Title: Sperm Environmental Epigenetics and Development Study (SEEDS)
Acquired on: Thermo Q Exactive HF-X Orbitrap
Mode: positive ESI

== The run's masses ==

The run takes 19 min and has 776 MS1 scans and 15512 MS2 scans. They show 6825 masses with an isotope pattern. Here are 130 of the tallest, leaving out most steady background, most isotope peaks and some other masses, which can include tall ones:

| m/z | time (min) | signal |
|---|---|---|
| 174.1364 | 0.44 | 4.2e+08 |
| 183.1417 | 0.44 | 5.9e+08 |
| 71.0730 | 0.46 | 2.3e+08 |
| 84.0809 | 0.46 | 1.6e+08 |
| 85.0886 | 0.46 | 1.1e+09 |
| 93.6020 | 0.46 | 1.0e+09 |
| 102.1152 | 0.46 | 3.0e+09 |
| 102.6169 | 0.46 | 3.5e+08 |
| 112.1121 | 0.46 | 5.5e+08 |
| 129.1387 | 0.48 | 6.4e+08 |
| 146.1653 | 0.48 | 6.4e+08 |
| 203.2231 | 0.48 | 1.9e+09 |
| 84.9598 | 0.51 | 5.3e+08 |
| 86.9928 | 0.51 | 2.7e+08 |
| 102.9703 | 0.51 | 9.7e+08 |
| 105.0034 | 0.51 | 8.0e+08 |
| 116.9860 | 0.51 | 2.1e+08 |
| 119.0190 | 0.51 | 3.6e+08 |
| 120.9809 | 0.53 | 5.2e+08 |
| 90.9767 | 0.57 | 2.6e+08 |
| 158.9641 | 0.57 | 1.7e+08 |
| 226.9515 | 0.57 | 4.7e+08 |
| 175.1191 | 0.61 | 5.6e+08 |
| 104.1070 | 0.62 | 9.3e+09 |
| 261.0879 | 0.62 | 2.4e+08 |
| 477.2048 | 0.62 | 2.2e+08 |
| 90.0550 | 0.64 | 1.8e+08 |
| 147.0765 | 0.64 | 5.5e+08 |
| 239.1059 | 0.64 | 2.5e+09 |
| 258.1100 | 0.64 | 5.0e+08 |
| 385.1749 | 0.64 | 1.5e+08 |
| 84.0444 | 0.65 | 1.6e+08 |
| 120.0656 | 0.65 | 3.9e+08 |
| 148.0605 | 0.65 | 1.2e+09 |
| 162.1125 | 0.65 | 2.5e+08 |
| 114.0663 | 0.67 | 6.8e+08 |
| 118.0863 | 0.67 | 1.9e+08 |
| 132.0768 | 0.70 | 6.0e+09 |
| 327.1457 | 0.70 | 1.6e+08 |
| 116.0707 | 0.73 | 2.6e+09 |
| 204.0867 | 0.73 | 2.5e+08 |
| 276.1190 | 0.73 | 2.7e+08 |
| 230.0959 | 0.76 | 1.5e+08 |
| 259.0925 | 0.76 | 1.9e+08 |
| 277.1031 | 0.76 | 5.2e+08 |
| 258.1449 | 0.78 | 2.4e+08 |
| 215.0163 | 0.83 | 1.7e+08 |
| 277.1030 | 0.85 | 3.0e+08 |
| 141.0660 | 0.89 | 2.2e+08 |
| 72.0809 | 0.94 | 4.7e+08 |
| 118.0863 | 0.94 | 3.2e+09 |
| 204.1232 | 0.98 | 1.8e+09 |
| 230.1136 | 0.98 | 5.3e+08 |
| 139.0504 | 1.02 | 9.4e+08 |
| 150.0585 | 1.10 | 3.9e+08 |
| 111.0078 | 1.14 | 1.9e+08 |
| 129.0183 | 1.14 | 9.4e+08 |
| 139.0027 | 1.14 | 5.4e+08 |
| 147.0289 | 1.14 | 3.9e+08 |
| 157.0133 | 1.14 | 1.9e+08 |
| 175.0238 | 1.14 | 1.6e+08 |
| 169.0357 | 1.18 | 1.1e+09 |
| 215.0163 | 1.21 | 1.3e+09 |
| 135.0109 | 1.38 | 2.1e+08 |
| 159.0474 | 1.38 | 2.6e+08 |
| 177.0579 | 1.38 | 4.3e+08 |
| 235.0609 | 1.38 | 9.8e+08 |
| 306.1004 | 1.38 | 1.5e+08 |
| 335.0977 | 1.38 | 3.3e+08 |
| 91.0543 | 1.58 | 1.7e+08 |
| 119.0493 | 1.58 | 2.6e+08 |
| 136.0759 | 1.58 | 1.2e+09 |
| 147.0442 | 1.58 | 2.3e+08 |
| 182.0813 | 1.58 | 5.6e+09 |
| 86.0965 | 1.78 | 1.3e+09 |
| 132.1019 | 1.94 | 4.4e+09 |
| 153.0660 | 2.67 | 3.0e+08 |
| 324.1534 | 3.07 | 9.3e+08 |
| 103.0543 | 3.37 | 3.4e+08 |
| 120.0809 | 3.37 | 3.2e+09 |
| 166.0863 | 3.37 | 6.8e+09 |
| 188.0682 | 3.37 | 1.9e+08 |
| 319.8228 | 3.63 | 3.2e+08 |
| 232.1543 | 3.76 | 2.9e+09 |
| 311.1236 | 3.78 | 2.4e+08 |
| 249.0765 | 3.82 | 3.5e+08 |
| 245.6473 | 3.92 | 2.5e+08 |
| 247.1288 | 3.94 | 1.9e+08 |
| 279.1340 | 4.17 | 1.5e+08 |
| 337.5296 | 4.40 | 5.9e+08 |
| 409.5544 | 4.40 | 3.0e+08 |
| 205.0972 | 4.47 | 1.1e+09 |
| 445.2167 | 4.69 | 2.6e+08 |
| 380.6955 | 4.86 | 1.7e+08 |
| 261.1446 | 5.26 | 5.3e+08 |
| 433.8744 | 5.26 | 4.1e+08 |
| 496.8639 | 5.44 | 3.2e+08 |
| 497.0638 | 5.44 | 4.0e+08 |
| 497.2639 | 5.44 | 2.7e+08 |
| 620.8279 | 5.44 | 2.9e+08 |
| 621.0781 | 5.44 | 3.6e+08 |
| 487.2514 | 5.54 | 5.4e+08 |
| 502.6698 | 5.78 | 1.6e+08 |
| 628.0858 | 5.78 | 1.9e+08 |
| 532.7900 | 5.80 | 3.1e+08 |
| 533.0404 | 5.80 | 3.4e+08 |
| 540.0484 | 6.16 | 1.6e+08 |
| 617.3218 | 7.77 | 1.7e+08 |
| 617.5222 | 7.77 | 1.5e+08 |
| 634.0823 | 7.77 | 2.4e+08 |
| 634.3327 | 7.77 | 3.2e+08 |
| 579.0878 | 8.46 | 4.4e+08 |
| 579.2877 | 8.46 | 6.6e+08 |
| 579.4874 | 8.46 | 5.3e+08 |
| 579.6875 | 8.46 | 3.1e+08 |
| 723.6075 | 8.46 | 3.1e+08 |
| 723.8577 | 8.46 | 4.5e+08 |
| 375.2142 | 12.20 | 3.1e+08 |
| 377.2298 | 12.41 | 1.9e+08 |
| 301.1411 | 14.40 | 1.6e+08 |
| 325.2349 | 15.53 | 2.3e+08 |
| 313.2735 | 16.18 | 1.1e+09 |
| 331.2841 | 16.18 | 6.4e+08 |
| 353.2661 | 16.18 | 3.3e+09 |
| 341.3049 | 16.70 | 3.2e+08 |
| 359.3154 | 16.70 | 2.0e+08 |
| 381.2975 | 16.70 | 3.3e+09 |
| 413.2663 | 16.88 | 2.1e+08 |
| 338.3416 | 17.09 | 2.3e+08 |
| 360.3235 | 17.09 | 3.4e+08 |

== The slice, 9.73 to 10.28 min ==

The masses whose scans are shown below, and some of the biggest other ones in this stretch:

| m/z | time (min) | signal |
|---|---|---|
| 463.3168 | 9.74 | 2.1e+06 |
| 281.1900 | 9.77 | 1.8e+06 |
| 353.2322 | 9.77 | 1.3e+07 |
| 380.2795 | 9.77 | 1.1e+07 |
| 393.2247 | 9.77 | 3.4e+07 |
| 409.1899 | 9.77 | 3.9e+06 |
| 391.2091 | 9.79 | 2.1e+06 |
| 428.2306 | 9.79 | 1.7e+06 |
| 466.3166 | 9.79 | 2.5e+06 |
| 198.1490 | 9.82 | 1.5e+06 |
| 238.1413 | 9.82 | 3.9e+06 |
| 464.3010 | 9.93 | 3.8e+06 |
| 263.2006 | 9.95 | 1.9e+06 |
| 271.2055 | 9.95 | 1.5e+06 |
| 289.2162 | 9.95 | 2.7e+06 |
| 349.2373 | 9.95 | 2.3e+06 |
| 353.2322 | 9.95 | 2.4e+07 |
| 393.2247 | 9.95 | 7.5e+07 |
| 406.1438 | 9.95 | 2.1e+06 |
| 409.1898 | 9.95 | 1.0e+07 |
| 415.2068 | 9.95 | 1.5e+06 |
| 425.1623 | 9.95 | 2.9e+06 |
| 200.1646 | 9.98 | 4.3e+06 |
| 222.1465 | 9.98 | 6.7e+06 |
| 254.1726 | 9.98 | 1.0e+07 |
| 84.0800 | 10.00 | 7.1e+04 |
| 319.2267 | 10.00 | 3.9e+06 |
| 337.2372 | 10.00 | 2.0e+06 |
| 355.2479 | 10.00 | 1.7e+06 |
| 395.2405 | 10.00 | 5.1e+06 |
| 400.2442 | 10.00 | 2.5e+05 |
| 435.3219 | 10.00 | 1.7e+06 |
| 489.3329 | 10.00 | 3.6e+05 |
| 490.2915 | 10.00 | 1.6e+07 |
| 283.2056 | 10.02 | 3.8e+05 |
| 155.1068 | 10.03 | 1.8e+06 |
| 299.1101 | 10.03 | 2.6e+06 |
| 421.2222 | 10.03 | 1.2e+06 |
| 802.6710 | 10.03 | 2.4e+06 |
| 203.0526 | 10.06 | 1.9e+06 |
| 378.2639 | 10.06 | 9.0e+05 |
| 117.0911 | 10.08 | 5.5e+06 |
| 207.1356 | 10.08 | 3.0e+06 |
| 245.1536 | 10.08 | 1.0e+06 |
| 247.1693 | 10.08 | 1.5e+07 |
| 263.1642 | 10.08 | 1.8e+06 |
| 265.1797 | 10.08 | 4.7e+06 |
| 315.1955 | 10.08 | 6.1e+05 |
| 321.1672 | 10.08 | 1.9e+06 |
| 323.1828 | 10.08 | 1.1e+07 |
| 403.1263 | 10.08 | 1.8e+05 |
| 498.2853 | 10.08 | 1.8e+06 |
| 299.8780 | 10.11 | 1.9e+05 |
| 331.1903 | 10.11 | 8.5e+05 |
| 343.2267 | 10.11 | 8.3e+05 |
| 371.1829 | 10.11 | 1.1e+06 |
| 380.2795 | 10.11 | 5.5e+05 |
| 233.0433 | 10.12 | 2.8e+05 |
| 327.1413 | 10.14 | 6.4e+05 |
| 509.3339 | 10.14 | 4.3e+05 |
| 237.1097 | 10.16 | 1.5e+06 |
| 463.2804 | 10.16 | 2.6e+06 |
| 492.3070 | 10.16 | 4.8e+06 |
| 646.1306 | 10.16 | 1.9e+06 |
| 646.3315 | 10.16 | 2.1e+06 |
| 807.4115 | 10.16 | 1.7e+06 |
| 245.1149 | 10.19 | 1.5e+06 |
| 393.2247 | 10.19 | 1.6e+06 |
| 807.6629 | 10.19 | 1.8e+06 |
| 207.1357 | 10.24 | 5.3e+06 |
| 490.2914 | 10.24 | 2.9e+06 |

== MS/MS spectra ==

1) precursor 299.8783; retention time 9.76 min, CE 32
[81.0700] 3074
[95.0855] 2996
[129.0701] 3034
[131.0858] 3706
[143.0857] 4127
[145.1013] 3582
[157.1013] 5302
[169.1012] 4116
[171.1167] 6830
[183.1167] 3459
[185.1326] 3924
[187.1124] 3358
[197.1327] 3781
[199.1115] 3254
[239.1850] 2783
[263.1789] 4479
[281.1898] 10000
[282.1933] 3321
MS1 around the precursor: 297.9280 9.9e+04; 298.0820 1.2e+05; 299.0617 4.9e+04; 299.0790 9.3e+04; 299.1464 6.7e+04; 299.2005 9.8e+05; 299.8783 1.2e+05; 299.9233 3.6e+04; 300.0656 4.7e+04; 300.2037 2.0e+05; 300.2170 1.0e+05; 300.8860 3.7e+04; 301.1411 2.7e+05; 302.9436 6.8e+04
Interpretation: Low-mass fragments fit 95.0855 C7H11+, 81.0700 C6H9+. No confident formula. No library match. The spectrum may be mixed.

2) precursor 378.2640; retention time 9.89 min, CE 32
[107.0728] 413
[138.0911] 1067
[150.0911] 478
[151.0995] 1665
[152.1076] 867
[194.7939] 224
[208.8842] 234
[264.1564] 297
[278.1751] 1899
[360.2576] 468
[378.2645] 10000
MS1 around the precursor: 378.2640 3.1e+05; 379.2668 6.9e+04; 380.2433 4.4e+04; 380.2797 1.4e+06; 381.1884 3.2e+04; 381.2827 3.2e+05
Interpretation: Composition C22H36NO4+; not identified further.
Assigned peaks:
  m/z 107.0728 C7H9N+•
  m/z 138.0911 C8H12NO+
  m/z 150.0911 C9H12NO+
  m/z 151.0995 C9H13NO+•
  m/z 152.1076 C9H14NO+
  m/z 278.1751 C16H24NO3+
  m/z 378.2645 precursor

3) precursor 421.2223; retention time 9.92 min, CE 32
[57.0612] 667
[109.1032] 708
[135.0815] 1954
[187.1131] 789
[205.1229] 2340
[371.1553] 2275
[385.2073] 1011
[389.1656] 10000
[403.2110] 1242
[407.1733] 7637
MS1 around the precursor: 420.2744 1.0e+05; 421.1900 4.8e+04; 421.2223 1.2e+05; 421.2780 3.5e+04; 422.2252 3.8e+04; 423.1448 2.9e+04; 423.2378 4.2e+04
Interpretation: Best ion formula, uncertain: C23H33O7+. A better scan would help confirm this. Some main peaks are unassigned, so the spectrum may be mixed.

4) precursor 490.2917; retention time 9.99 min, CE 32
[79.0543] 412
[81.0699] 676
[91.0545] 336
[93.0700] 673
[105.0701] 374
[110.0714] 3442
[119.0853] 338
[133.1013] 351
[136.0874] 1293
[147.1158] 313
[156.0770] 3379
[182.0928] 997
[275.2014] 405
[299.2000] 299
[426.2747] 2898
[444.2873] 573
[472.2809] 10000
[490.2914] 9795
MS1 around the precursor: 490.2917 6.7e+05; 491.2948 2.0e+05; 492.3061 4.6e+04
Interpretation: Composition C26H40N3O6+; not identified further.
Assigned peaks:
  m/z 79.0543 C6H7+
  m/z 81.0699 C6H9+
  m/z 93.0700 C7H9+
  m/z 110.0714 C5H8N3+
  m/z 136.0874 C7H10N3+
  m/z 156.0770 C6H10N3O2+
  m/z 182.0928 C8H12N3O2+
  m/z 275.2014 C18H27O2+
  m/z 426.2747 C25H36N3O3+ (loss of CH2O2 + H2O)
  m/z 444.2873 C25H38N3O4+ (loss of CH2O2)
  m/z 472.2809 C26H38N3O5+ (loss of H2O)
  m/z 490.2914 precursor

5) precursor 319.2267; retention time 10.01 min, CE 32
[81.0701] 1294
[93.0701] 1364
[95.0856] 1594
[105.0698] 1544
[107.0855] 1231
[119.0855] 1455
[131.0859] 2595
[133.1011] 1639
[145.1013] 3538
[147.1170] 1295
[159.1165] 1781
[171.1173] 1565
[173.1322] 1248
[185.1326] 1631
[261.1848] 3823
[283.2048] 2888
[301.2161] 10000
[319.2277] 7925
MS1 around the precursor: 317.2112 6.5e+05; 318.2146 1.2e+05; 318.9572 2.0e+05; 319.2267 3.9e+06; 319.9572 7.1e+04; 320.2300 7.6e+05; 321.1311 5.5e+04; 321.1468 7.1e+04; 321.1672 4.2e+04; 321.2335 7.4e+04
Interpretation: Composition C20H31O3+; not identified further.
Assigned peaks:
  m/z 81.0701 C6H9+
  m/z 93.0701 C7H9+
  m/z 95.0856 C7H11+
  m/z 105.0698 C8H9+
  m/z 107.0855 C8H11+
  m/z 119.0855 C9H11+
  m/z 131.0859 C10H11+
  m/z 133.1011 C10H13+
  m/z 145.1013 C11H13+
  m/z 147.1170 C11H15+
  m/z 159.1165 C12H15+
  m/z 171.1173 C13H15+
  m/z 173.1322 C13H17+
  m/z 185.1326 C14H17+
  m/z 261.1848 C17H25O2+ (loss of C3H6O)
  m/z 301.2161 C20H29O2+ (loss of H2O)
  m/z 319.2277 precursor

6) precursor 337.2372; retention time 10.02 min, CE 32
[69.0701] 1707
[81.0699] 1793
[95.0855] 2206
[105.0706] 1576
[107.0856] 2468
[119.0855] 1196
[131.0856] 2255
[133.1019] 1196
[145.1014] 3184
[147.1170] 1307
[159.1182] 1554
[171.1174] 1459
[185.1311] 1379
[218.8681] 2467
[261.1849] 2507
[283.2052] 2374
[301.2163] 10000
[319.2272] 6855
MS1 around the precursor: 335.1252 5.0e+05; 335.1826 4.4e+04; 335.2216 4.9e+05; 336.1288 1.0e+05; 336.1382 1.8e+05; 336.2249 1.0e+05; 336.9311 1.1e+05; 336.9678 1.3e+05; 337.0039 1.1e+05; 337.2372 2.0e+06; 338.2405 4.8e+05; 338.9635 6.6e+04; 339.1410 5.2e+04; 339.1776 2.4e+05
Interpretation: Composition C20H33O4+; not identified further.
Assigned peaks:
  m/z 69.0701 C5H9+
  m/z 81.0699 C6H9+
  m/z 95.0855 C7H11+
  m/z 105.0706 C8H9+
  m/z 107.0856 C8H11+
  m/z 119.0855 C9H11+
  m/z 131.0856 C10H11+
  m/z 133.1019 C10H13+
  m/z 145.1014 C11H13+
  m/z 147.1170 C11H15+
  m/z 171.1174 C13H15+
  m/z 261.1849 C17H25O2+ (loss of C3H8O2)
  m/z 283.2052 C20H27O+ (loss of 3 H2O)
  m/z 301.2163 C20H29O2+ (loss of 2 H2O)
  m/z 319.2272 C20H31O3+ (loss of H2O)

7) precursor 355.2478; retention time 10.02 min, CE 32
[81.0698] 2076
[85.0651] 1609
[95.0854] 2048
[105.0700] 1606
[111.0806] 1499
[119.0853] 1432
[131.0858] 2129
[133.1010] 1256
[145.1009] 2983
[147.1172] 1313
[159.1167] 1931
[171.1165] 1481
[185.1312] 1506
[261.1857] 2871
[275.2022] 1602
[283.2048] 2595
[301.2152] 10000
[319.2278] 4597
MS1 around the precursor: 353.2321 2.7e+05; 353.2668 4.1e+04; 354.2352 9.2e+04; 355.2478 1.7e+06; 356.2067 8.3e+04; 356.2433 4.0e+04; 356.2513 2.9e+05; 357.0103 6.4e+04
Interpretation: Composition C20H35O5+; not identified further.
Assigned peaks:
  m/z 81.0698 C6H9+
  m/z 85.0651 C5H9O+
  m/z 95.0854 C7H11+
  m/z 105.0700 C8H9+
  m/z 111.0806 C7H11O+
  m/z 119.0853 C9H11+
  m/z 131.0858 C10H11+
  m/z 133.1010 C10H13+
  m/z 145.1009 C11H13+
  m/z 147.1172 C11H15+
  m/z 159.1167 C12H15+
  m/z 171.1165 C13H15+
  m/z 261.1857 C17H25O2+
  m/z 319.2278 C20H31O3+ (loss of 2 H2O)
Structure candidates for C20H34O5 [M+H]+, most likely first:
  CC1CCC2(CO)C(C(=O)O)=CCCC2C1(C)CCC(CO)CCO: 0.06
  dinoprost, CCCCCC(O)C=CC1C(O)CC(O)C1CC=CCCCC(=O)O: 0.05
  other: 0.89

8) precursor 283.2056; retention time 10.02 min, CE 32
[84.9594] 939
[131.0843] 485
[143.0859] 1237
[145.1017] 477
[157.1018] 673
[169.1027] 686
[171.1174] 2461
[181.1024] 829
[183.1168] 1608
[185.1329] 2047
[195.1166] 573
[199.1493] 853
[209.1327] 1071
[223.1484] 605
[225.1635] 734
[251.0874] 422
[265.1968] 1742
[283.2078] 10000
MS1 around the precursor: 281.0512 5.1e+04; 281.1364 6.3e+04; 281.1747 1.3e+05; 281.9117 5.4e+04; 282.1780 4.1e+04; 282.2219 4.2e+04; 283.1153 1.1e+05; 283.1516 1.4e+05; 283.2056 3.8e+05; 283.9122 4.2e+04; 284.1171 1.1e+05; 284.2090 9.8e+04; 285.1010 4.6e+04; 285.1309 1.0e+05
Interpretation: Low-mass fragments fit 171.1174 C13H15+, 157.1018 C12H13+, 145.1017 C11H13+, 143.0859 C11H11+. No confident formula. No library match.

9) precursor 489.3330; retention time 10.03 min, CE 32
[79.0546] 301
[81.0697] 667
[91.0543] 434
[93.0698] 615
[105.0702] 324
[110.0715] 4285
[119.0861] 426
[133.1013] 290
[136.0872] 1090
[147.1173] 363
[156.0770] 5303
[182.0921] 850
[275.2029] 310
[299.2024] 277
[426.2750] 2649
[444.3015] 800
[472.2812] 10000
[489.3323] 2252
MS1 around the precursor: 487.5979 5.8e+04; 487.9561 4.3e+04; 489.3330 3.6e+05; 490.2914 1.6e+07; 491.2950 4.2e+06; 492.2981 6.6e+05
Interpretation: Low-mass fragments fit 156.0770 C6H10N3O2+, 136.0872 C7H10N3+, 110.0715 C5H8N3+, 93.0698 C7H9+, 81.0697 C6H9+. No confident formula. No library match.

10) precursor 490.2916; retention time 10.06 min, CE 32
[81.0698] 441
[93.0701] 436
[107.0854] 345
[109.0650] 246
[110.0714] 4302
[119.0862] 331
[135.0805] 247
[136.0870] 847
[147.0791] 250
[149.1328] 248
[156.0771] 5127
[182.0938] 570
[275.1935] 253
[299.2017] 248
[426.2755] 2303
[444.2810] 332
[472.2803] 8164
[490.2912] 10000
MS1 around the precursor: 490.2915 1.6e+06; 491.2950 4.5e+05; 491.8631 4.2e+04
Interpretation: Composition C26H40N3O6+; not identified further.
Assigned peaks:
  m/z 81.0698 C6H9+
  m/z 93.0701 C7H9+
  m/z 107.0854 C8H11+
  m/z 110.0714 C5H8N3+
  m/z 119.0862 C9H11+
  m/z 136.0870 C7H10N3+
  m/z 156.0771 C6H10N3O2+
  m/z 426.2755 C25H36N3O3+ (loss of CH2O2 + H2O)
  m/z 472.2803 C26H38N3O5+ (loss of H2O)
  m/z 490.2912 precursor

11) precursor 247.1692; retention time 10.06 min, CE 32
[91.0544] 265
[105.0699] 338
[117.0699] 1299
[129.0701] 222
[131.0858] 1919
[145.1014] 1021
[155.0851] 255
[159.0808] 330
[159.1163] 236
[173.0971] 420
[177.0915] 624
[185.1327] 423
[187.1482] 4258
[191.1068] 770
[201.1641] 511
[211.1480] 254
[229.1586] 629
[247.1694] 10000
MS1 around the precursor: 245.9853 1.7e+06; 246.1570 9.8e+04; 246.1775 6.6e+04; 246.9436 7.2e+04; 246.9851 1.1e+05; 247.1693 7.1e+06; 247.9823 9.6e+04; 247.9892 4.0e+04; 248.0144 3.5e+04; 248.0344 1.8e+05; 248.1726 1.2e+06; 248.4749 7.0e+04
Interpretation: Composition C16H23O2+; not identified further.
Assigned peaks:
  m/z 91.0544 C7H7+
  m/z 105.0699 C8H9+
  m/z 117.0699 C9H9+
  m/z 129.0701 C10H9+
  m/z 131.0858 C10H11+
  m/z 145.1014 C11H13+
  m/z 159.0808 C11H11O+ (loss of C5H12O)
  m/z 159.1163 C12H15+ (loss of C4H8O2)
  m/z 173.0971 C12H13O+ (loss of C4H10O)
  m/z 177.0915 C11H13O2+ (loss of C5H10)
  m/z 185.1327 C14H17+ (loss of C2H6O2)
  m/z 187.1482 C14H19+ (loss of C2H4O2)
  m/z 191.1068 C12H15O2+ (loss of C4H8)
  m/z 201.1641 C15H21+ (loss of CH2O2)
  m/z 211.1480 C16H19+ (loss of 2 H2O)
  m/z 229.1586 C16H21O+ (loss of H2O)
  m/z 247.1694 precursor

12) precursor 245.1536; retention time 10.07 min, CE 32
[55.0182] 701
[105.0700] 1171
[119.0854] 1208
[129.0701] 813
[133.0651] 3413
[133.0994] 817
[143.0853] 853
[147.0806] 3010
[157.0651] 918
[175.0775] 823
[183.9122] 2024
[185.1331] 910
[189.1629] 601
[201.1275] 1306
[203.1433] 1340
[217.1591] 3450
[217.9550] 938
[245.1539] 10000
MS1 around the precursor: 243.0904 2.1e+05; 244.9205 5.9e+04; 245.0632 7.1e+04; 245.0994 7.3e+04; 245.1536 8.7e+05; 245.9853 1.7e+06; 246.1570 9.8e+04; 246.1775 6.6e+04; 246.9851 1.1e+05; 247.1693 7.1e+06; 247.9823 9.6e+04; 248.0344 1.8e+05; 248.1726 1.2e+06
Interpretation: Composition C16H21O2+; not identified further.
Assigned peaks:
  m/z 55.0182 C3H3O+
  m/z 105.0700 C8H9+
  m/z 119.0854 C9H11+
  m/z 129.0701 C10H9+
  m/z 133.0651 C9H9O+
  m/z 143.0853 C11H11+
  m/z 147.0806 C10H11O+ (loss of C6H10O)
  m/z 157.0651 C11H9O+ (loss of C5H12O)
  m/z 185.1331 C14H17+ (loss of C2H4O2)
  m/z 201.1275 C14H17O+ (loss of C2H4O)
  m/z 203.1433 C14H19O+ (loss of C2H2O)
  m/z 217.1591 C15H21O+ (loss of CO)
  m/z 245.1539 precursor

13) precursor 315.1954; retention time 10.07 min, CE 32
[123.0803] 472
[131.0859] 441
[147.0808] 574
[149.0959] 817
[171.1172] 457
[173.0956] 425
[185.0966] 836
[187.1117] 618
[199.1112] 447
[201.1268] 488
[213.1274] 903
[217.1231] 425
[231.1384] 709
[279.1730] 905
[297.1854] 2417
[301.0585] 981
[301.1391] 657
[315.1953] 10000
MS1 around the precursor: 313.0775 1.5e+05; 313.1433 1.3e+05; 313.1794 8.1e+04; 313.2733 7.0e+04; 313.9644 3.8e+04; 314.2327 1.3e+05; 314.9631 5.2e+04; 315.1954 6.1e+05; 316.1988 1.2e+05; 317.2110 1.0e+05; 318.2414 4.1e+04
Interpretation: Composition C20H27O3+; not identified further.
Assigned peaks:
  m/z 123.0803 C8H11O+
  m/z 131.0859 C10H11+
  m/z 147.0808 C10H11O+
  m/z 149.0959 C10H13O+
  m/z 171.1172 C13H15+
  m/z 173.0956 C12H13O+
  m/z 185.0966 C13H13O+
  m/z 187.1117 C13H15O+
  m/z 199.1112 C14H15O+
  m/z 201.1268 C14H17O+
  m/z 213.1274 C15H17O+
  m/z 217.1231 C14H17O2+ (loss of C6H10O)
  m/z 231.1384 C15H19O2+ (loss of C5H8O)
  m/z 297.1854 C20H25O2+ (loss of H2O)
  m/z 315.1953 precursor
Structure candidates for C20H28O4 [M+H-H2O]+, most likely first:
  PGB3 (LMFA03010141), CCC=CCC(O)C=CC1=C(CC=CCCCC(=O)O)C(=O)CC1: 0.15
  other: 0.85

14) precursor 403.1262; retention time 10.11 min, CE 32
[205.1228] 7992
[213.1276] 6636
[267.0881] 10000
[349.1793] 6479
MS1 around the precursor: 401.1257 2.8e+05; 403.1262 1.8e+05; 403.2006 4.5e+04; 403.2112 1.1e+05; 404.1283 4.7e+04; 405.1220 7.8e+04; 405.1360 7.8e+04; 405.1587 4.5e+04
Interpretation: Best ion formula, uncertain: C21H20N2NaO5+.

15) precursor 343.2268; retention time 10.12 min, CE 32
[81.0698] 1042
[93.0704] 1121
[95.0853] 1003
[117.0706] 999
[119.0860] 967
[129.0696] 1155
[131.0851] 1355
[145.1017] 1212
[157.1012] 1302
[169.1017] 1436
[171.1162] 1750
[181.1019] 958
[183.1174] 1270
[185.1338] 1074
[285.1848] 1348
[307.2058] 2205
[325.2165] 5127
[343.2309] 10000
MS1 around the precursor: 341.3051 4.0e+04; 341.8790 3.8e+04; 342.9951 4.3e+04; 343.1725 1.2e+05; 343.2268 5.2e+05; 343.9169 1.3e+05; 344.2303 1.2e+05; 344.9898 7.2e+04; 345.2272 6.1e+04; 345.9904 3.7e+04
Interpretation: Neutral losses: H2O to 325.2165, 2 H2O to 307.2058. Low-mass fragments fit 169.1017 C13H13+, 157.1012 C12H13+, 145.1017 C11H13+, 129.0696 C10H9+, 119.0860 C9H11+, 95.0853 C7H11+, 93.0704 C7H9+, 81.0698 C6H9+. No confident formula. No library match.

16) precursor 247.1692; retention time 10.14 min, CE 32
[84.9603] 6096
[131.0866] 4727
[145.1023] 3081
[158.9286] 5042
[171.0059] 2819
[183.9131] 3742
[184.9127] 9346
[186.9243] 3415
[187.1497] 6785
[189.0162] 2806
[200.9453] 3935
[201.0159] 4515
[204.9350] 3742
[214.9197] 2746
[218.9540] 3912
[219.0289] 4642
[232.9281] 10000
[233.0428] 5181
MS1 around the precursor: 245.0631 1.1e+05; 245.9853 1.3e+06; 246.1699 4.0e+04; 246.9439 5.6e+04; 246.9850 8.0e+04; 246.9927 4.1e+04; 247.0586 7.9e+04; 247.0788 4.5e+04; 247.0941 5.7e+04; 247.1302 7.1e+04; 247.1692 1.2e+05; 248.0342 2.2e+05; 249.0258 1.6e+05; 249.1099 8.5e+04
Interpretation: Composition C16H23O2+; not identified further. A better scan would help confirm this. Some main peaks are unassigned, so the spectrum may be mixed. The spectrum may be mixed.

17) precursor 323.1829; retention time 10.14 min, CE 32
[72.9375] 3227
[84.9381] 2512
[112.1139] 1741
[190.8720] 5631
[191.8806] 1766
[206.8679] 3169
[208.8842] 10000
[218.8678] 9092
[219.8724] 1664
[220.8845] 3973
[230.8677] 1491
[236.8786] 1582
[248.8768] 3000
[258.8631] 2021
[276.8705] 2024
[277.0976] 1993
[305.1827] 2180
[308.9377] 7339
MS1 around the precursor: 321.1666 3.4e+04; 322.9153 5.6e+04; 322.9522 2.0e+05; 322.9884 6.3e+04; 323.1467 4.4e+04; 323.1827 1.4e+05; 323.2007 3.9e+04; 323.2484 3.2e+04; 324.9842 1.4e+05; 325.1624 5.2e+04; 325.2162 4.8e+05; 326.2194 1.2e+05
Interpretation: Best ion formula, uncertain: C16H28NaO5+. A better scan would help confirm this. Some main peaks are unassigned, so the spectrum may be mixed. The spectrum may be mixed.

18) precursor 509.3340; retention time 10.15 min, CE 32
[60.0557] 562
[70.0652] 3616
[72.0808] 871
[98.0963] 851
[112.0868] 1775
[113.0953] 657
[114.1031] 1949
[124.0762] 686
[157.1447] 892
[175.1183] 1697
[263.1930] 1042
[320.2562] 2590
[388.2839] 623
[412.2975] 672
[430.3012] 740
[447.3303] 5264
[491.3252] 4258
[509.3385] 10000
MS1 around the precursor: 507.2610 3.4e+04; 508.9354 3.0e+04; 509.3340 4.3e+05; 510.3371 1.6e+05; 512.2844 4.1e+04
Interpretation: Low-mass fragments fit 157.1447 C7H17N4+, 124.0762 C7H10NO+, 114.1031 C5H12N3+, 112.0868 C5H10N3+, 98.0963 C6H12N+, 72.0808 C4H10N+, 70.0652 C4H8N+. No confident formula. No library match.

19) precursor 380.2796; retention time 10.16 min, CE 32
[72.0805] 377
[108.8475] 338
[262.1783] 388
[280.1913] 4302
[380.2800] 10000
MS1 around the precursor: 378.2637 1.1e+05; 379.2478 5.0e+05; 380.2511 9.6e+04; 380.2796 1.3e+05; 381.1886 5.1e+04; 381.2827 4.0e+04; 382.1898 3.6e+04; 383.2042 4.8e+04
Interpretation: Best ion formula, uncertain: C22H38NO4+.
Assigned peaks:
  m/z 72.0805 C4H10N+
  m/z 280.1913 C16H26NO3+
  m/z 380.2800 precursor

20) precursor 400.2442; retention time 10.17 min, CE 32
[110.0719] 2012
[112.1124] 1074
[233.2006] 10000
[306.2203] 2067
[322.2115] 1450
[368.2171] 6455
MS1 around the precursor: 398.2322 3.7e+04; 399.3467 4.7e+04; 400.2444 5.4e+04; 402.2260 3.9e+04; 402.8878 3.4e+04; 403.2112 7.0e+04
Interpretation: Neutral losses: CH4O to 368.2171. Low-mass fragments fit 112.1124 C7H14N+, 110.0719 C5H8N3+. No confident formula. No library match.

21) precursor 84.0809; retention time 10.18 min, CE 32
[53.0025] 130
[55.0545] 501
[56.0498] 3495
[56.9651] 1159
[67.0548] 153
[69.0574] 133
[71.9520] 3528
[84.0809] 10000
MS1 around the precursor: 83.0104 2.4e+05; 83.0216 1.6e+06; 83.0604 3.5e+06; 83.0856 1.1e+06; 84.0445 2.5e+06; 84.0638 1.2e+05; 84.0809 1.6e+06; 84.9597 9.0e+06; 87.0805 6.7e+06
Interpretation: Composition C5H10N+; not identified further. A better scan would help confirm this. The spectrum may be mixed.

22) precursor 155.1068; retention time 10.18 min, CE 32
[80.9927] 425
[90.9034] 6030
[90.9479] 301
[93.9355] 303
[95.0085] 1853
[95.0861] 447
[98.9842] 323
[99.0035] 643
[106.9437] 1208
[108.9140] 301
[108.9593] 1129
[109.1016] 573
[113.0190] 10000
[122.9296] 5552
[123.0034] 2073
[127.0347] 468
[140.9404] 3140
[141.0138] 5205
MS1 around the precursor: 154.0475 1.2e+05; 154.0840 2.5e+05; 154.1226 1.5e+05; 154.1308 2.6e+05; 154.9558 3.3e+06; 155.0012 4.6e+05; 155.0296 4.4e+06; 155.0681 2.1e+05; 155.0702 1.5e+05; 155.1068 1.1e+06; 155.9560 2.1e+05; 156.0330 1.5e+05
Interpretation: Composition C9H15O2+; not identified further. Possibly formed in the source. Some main peaks are unassigned, so the spectrum may be mixed. The spectrum may be mixed.

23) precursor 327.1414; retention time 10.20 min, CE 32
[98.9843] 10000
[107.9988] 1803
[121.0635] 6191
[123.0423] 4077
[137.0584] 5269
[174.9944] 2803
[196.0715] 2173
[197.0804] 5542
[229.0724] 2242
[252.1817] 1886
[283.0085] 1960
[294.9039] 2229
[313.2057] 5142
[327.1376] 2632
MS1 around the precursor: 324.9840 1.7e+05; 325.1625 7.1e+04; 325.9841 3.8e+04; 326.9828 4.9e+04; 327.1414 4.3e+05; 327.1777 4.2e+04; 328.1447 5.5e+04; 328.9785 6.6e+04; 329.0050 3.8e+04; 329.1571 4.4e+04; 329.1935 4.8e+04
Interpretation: Best ion formula, uncertain: C14H24NaO7+. This spectrum alone may not be enough to confirm it.
Assigned peaks:
  m/z 123.0423 C5H8NaO2+
  m/z 137.0584 C6H10NaO2+
  m/z 197.0804 C10H13O4+

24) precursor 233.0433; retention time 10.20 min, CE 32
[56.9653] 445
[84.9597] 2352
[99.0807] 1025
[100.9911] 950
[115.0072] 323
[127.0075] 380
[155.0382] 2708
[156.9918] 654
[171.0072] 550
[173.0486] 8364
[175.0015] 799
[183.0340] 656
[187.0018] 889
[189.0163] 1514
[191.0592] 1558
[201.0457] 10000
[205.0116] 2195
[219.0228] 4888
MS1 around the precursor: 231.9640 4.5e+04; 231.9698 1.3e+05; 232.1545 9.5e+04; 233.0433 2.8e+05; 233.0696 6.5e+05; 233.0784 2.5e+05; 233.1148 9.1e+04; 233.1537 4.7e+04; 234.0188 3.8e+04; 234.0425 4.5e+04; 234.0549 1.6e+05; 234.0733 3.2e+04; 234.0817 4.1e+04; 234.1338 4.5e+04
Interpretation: No confident formula. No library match. The spectrum may be mixed.

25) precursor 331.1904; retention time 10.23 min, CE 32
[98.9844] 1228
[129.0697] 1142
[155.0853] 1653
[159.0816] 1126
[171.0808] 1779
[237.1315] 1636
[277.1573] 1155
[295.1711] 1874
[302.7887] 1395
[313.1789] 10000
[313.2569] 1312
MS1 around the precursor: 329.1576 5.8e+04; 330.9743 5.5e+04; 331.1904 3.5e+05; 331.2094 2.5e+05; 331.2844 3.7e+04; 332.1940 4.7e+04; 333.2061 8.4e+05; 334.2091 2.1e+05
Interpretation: Composition C20H27O4+; not identified further. A better scan would help confirm this.

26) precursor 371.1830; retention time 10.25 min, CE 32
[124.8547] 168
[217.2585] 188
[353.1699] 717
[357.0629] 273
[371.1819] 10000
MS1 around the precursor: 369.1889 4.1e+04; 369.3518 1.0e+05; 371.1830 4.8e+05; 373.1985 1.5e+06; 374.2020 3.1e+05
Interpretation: Best ion formula, uncertain: C20H28NaO5+. A better scan would help confirm this.

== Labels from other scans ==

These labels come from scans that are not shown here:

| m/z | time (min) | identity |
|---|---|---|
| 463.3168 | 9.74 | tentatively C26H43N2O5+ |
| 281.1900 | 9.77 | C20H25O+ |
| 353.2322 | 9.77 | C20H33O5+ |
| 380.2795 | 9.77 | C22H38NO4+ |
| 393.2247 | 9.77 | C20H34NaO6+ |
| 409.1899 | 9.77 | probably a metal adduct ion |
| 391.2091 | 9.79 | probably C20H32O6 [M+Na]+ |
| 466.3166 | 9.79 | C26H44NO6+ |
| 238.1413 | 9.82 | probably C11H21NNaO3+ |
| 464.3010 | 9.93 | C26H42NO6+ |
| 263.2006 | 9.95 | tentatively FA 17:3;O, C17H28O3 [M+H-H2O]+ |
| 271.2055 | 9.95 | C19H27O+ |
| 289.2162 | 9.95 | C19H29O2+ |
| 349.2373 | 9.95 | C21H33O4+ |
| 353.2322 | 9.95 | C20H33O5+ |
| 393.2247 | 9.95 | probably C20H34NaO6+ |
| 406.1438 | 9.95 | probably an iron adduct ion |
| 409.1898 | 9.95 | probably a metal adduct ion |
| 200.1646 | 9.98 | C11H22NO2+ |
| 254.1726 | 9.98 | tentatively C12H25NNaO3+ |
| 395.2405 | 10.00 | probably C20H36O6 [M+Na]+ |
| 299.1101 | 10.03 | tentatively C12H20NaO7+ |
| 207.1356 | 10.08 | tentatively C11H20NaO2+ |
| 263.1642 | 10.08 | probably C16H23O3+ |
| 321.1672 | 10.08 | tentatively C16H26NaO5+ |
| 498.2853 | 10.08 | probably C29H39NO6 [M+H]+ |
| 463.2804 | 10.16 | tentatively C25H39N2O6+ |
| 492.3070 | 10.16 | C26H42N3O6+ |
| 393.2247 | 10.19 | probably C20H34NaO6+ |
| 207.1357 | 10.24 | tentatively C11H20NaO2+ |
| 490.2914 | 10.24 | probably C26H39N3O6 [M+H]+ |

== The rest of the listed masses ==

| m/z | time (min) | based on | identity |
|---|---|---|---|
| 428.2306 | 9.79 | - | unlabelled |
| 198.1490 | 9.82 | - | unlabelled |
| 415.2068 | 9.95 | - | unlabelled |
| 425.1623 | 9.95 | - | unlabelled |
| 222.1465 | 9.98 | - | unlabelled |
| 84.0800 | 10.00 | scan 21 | probably C5H10N+ (the spectrum may be mixed) |
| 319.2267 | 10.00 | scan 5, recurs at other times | C20H31O3+ (perhaps background, or a peak's tail) |
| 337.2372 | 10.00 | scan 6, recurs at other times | C20H33O4+ (perhaps background, or a peak's tail) |
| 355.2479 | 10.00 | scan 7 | C20H35O5+ |
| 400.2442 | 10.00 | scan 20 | unlabelled |
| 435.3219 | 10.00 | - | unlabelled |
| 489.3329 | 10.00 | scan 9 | unlabelled |
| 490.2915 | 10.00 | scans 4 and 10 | C26H40N3O6+ |
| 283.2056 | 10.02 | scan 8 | unlabelled |
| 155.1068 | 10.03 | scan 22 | probably C9H15O2+ (the spectrum may be mixed) |
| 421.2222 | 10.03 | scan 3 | tentatively C23H33O7+ (the spectrum may be mixed) |
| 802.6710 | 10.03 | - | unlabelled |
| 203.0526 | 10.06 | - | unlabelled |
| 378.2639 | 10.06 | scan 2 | C22H36NO4+ |
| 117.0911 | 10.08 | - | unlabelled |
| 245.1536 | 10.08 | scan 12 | C16H21O2+ |
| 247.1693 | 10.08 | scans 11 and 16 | C16H23O2+ |
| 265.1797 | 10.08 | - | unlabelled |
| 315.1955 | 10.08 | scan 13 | C20H27O3+ |
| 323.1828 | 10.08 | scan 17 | tentatively C16H28NaO5+ (the spectrum may be mixed) |
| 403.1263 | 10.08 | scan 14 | tentatively C21H20N2NaO5+ |
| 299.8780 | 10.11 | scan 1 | unlabelled |
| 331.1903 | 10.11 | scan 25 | probably C20H27O4+ |
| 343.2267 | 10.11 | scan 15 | unlabelled |
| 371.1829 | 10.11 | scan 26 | tentatively C20H28NaO5+ |
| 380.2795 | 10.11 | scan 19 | tentatively C22H38NO4+ |
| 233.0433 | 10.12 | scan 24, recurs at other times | unlabelled (perhaps background, or a peak's tail) |
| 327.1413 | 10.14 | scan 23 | tentatively C14H24NaO7+ |
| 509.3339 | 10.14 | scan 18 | unlabelled |
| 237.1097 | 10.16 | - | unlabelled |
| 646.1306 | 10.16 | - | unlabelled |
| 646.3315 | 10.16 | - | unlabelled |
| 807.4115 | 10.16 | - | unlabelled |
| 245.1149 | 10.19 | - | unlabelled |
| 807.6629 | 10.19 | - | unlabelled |